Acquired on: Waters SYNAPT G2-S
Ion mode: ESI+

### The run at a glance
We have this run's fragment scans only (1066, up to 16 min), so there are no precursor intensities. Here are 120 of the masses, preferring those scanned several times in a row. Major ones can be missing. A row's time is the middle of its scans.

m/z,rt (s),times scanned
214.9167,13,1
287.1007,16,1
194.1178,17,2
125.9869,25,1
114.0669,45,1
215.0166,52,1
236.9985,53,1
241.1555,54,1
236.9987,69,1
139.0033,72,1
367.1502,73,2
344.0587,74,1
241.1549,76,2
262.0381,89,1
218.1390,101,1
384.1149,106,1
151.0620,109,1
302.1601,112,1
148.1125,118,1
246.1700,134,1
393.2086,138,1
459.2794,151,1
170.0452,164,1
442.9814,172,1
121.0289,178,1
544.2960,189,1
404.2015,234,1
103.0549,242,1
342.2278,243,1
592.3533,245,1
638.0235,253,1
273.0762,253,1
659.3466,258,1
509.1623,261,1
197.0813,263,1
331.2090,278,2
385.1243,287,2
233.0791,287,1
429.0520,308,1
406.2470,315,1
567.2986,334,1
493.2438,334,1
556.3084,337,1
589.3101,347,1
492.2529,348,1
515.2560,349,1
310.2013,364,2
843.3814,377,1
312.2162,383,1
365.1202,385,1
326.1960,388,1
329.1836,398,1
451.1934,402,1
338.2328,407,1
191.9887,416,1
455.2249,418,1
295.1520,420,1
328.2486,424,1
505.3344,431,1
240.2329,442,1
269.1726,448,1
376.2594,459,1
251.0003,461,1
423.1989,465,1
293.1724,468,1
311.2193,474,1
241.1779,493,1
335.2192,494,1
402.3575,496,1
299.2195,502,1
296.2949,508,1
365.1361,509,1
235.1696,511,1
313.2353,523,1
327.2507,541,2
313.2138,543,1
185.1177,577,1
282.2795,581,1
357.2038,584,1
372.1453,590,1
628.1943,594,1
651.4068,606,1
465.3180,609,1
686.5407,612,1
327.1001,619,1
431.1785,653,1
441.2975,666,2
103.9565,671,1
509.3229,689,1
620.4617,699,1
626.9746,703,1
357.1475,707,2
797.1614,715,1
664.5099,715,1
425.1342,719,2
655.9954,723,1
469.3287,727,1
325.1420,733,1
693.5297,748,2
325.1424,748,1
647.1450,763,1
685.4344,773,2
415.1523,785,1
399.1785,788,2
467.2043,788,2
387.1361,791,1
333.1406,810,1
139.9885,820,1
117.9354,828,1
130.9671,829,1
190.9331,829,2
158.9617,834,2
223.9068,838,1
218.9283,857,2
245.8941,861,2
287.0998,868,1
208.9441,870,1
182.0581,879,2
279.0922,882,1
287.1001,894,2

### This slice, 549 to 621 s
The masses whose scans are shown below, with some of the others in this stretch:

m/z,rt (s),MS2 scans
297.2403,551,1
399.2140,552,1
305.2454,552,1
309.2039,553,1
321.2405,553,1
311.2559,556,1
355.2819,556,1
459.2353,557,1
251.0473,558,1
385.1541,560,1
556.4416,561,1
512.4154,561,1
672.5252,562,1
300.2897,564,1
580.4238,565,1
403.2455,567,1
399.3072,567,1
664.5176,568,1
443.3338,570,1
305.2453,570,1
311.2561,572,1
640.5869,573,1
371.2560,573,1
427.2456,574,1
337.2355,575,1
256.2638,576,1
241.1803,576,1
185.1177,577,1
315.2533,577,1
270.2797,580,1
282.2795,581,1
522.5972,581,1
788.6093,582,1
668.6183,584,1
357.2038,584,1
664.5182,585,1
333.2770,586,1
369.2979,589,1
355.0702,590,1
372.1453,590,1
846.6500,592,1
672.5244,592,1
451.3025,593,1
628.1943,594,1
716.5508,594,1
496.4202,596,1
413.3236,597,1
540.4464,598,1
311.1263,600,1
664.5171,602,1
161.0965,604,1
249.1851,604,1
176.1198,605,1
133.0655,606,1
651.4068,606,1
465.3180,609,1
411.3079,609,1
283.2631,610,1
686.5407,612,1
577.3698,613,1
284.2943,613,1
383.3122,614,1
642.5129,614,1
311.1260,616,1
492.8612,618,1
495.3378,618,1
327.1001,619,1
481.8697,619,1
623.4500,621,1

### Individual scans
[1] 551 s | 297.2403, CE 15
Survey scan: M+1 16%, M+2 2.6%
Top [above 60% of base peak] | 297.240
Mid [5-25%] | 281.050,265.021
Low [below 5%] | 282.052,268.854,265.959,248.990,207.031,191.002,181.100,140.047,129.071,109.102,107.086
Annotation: Best ion formula, uncertain: C18H33O3+. This spectrum alone may not be enough to confirm it.

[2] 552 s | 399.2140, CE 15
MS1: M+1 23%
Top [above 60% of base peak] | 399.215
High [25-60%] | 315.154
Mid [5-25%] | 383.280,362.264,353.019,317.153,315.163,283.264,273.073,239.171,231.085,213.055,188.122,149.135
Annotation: Best ion formula, uncertain: C22H32NaO5+.

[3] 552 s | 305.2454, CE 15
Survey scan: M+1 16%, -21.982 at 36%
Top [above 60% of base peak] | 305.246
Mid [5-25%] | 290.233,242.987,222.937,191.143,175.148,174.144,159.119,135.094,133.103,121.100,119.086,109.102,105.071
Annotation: Best ion formula, uncertain: C18H34NaO2+. This ion alone may not settle the call.

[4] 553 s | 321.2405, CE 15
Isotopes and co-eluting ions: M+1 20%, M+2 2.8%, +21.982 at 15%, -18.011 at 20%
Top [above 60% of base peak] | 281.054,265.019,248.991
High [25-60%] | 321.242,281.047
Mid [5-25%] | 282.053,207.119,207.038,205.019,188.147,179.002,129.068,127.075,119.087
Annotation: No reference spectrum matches. No formula scored well.

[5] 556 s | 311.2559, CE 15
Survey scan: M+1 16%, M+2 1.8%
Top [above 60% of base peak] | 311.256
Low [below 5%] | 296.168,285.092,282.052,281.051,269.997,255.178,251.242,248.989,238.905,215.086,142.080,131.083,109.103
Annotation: Best ion formula, uncertain: C19H35O3+. This spectrum alone may not be enough to confirm it.

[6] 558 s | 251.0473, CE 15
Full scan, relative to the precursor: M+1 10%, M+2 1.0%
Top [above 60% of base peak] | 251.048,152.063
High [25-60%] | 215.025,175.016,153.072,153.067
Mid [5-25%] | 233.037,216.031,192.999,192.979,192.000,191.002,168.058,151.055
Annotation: Best ion formula, uncertain: C12H12O4P+.
Fragment ions:
- 251.048: C12H12O4P+ (precursor)
- 233.037: C12H10O3P+ (loss of H2O)
- 175.016: C6H8O4P+ (loss of C6H4)
- 151.055: C12H7+

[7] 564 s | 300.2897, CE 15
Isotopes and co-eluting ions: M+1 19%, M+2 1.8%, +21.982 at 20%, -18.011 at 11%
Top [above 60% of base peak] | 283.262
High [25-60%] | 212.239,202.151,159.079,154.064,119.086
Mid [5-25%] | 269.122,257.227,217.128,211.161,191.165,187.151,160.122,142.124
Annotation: Ion formula C18H38NO2+; adduct and structure open. Some main peaks are unassigned, so the spectrum may be mixed.

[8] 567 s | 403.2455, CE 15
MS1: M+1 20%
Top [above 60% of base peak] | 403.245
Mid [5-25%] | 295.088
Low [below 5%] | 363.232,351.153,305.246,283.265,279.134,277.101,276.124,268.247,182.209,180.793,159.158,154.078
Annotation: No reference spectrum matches. No formula scored well.

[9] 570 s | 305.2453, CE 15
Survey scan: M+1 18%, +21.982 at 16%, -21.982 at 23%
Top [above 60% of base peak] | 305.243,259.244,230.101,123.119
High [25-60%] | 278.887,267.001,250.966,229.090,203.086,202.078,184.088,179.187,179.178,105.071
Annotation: Best ion formula, uncertain: C18H34NaO2+. This ion alone may not settle the call. Some main peaks are unassigned, so the spectrum may be mixed.

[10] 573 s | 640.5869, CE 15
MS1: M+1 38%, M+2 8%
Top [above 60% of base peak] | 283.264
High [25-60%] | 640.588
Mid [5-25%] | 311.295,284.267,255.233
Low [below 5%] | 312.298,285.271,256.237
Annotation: Best ion formula, uncertain: C39H78NO5+.
Fragment ions:
- 640.588: C39H78NO5+ (precursor)
- 311.295: C20H39O2+
- 283.264: C18H35O2+
- 255.233: C16H31O2+

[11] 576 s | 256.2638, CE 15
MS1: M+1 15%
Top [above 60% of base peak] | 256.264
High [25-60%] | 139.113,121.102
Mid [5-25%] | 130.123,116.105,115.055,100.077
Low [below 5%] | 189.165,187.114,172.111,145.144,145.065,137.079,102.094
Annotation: Best ion formula, uncertain: C16H34NO+. This spectrum alone may not be enough to confirm it.
Fragment ions:
- 256.264: C16H34NO+ (precursor)
- 139.113: C9H15O+
- 130.123: C7H16NO+
- 121.102: C9H13+
- 100.077: C5H10NO+
Ranked candidates for C16H33NO [M+H]+:
- N-methylpentadecanamide, CCCCCCCCCCCCCCC(=O)NC 0.09
- N,N-dimethyltetradecanamide, CCCCCCCCCCCCCC(=O)N(C)C 0.08
- none of these 0.83

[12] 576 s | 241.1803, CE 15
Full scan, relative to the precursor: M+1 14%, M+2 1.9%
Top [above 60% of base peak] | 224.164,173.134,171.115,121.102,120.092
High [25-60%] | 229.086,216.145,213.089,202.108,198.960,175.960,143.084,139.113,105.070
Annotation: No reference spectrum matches. No formula scored well. By mass alone: 139.113 C9H15O+, 121.102 C9H13+.

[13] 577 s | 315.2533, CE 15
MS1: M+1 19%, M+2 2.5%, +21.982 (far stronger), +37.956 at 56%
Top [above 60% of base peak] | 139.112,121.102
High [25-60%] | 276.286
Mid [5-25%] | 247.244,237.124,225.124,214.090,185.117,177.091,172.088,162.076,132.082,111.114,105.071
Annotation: Best ion formula, uncertain: C18H35O4+.

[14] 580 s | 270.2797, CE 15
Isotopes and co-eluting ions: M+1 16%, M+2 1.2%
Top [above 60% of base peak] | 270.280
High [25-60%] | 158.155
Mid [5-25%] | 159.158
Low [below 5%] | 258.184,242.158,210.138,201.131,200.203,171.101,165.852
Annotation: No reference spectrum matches. Tentative formulas, best first: C17H36NO+, score 0.36.

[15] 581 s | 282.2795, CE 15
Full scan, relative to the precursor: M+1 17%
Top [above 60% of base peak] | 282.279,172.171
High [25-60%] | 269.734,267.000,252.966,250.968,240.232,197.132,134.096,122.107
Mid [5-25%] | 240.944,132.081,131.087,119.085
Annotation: Best ion formula, uncertain: C18H36NO+.

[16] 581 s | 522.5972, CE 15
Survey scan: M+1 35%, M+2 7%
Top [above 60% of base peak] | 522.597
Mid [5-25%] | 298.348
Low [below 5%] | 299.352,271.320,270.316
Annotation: Ion formula C36H76N+; adduct and structure open. Likely class: Organonitrogen compounds.
Fragment ions:
- 522.597: C36H76N+ (precursor)
- 298.348: C20H44N+
- 270.316: C18H40N+

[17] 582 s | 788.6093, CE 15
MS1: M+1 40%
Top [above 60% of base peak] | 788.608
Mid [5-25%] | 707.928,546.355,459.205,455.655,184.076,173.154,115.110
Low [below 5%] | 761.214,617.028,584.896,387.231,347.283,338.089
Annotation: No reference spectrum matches. No formula scored well.

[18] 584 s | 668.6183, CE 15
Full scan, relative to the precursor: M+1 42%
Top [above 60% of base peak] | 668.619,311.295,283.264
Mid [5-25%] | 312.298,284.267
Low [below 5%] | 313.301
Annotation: Best ion formula, uncertain: C41H82NO5+.
Fragment ions:
- 668.619: C41H82NO5+ (precursor)
- 311.295: C20H39O2+
- 283.264: C18H35O2+

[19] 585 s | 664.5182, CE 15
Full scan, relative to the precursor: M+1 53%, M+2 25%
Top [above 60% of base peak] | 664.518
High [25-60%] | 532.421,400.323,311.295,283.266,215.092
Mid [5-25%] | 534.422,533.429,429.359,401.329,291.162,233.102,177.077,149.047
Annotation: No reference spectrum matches. Tentative formulas, best first: C39H70NO7+, score 0.10.

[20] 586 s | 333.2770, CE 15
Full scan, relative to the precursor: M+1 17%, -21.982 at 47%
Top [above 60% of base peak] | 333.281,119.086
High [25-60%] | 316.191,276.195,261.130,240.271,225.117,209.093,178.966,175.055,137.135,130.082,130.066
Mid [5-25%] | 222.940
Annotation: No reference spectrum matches. No formula scored well. By mass alone: 130.066 C9H8N+, 119.086 C9H11+. Possible markers: 130.066 (indole methylene).

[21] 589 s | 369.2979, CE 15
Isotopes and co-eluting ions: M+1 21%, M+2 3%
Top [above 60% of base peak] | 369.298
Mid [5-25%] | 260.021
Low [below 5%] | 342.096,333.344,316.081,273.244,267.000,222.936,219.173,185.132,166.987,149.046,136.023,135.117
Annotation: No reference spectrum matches. No formula scored well. By mass alone: 135.117 C10H15+.

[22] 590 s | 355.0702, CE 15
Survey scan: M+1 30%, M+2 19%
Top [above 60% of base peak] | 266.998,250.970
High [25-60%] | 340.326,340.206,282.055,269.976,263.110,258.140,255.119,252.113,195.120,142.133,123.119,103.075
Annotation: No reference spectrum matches. No formula scored well. By mass alone: 142.133 C7H16N3+.

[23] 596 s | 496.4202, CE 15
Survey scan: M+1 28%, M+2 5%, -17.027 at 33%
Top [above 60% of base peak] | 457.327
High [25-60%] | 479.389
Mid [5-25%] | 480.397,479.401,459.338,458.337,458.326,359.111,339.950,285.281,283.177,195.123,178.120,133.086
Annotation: C26H58NO7+; most likely C26H54O7 as [M+NH4]+. No structure assigned.

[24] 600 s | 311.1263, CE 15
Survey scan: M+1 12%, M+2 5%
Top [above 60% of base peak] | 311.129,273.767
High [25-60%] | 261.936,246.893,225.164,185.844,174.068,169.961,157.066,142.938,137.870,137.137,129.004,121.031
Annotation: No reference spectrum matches. No formula scored well.

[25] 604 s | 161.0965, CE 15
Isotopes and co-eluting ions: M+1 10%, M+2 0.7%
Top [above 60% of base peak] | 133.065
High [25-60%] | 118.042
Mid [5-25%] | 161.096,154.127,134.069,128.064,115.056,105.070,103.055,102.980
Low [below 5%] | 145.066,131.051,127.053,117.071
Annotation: Best ion formula, uncertain: C11H13O+.
Fragment ions:
- 161.096: C11H13O+ (precursor)
- 145.066: C10H9O+ (loss of CH4)
- 133.065: C9H9O+ (loss of C2H4)
- 117.071: C9H9+ (loss of C2H4O)
- 115.056: C9H7+ (loss of C2H6O)
- 105.070: C8H9+ (loss of C3H4O)
- 103.055: C8H7+ (loss of C3H6O)

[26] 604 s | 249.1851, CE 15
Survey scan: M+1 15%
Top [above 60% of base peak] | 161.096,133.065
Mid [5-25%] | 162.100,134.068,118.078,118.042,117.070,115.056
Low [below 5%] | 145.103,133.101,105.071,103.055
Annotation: Ion formula C16H25O2+; adduct and structure open. Likely class: Organooxygen compounds.
Fragment ions:
- 161.096: C11H13O+ (loss of C5H12O)
- 133.065: C9H9O+
- 117.070: C9H9+
- 115.056: C9H7+

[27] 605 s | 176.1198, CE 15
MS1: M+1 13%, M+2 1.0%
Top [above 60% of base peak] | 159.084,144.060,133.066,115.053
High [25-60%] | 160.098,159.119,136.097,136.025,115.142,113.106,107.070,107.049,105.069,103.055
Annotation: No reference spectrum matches. No formula scored well. By mass alone: 113.106 C6H13N2+, 103.055 C8H7+.

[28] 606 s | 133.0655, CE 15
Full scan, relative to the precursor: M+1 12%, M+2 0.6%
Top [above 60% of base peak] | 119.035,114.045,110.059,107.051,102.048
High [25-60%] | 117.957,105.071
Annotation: Best ion formula, uncertain: C9H9O+. May be an in-source fragment. Some main peaks are unassigned, so the spectrum may be mixed.

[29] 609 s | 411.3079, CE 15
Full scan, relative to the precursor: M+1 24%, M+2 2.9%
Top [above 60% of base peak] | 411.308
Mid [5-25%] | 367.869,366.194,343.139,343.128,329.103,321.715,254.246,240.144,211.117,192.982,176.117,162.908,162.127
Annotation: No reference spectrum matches. No formula scored well.

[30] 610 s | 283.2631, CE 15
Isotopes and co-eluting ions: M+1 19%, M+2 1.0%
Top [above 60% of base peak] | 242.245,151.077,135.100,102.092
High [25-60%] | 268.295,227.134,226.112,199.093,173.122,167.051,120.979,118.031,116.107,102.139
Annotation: Best ion formula, uncertain: C18H35O2+. This spectrum alone may not be enough to confirm it. Some main peaks are unassigned, so the spectrum may be mixed.

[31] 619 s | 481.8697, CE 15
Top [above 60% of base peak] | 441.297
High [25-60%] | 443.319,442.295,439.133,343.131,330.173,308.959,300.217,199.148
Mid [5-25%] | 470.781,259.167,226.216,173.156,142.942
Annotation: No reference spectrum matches. No formula scored well. The spectrum may be mixed.

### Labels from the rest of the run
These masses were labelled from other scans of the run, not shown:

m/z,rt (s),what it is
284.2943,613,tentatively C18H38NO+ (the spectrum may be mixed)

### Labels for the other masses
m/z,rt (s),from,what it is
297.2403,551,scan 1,tentatively C18H33O3+
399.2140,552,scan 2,tentatively C22H32NaO5+
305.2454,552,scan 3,tentatively C18H34NaO2+
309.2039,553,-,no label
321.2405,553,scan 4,no label
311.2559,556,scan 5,tentatively C19H35O3+
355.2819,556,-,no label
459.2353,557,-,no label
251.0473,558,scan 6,tentatively C12H12O4P+
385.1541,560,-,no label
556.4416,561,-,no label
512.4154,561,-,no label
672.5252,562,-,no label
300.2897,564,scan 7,probably C18H38NO2+ (the spectrum may be mixed)
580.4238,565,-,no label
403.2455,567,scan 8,no label
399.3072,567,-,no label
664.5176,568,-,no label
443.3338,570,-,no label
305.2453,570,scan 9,tentatively C18H34NaO2+ (the spectrum may be mixed)
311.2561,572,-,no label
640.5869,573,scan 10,tentatively C39H78NO5+
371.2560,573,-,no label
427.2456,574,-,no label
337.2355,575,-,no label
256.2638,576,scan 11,tentatively C16H34NO+
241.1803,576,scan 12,no label
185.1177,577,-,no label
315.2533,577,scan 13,tentatively C18H35O4+
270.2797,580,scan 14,no label
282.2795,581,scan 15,tentatively C18H36NO+
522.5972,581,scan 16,C36H76N+
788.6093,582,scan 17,no label
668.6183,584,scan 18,tentatively C41H82NO5+
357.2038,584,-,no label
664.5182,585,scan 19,no label
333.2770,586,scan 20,no label
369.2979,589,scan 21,no label
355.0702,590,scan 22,no label
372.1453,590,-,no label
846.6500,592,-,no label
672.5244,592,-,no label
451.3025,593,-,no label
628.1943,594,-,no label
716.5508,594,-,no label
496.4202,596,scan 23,probably C26H54O7 [M+NH4]+
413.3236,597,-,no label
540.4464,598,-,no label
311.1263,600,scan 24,no label
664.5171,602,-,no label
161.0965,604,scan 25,tentatively C11H13O+
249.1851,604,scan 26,C16H25O2+
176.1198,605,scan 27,no label
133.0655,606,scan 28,tentatively C9H9O+ (the spectrum may be mixed)
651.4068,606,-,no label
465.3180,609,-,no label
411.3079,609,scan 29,no label
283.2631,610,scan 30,tentatively C18H35O2+ (the spectrum may be mixed)
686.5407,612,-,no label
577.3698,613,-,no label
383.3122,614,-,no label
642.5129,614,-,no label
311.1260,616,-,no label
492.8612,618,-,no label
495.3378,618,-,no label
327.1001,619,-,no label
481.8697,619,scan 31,no label
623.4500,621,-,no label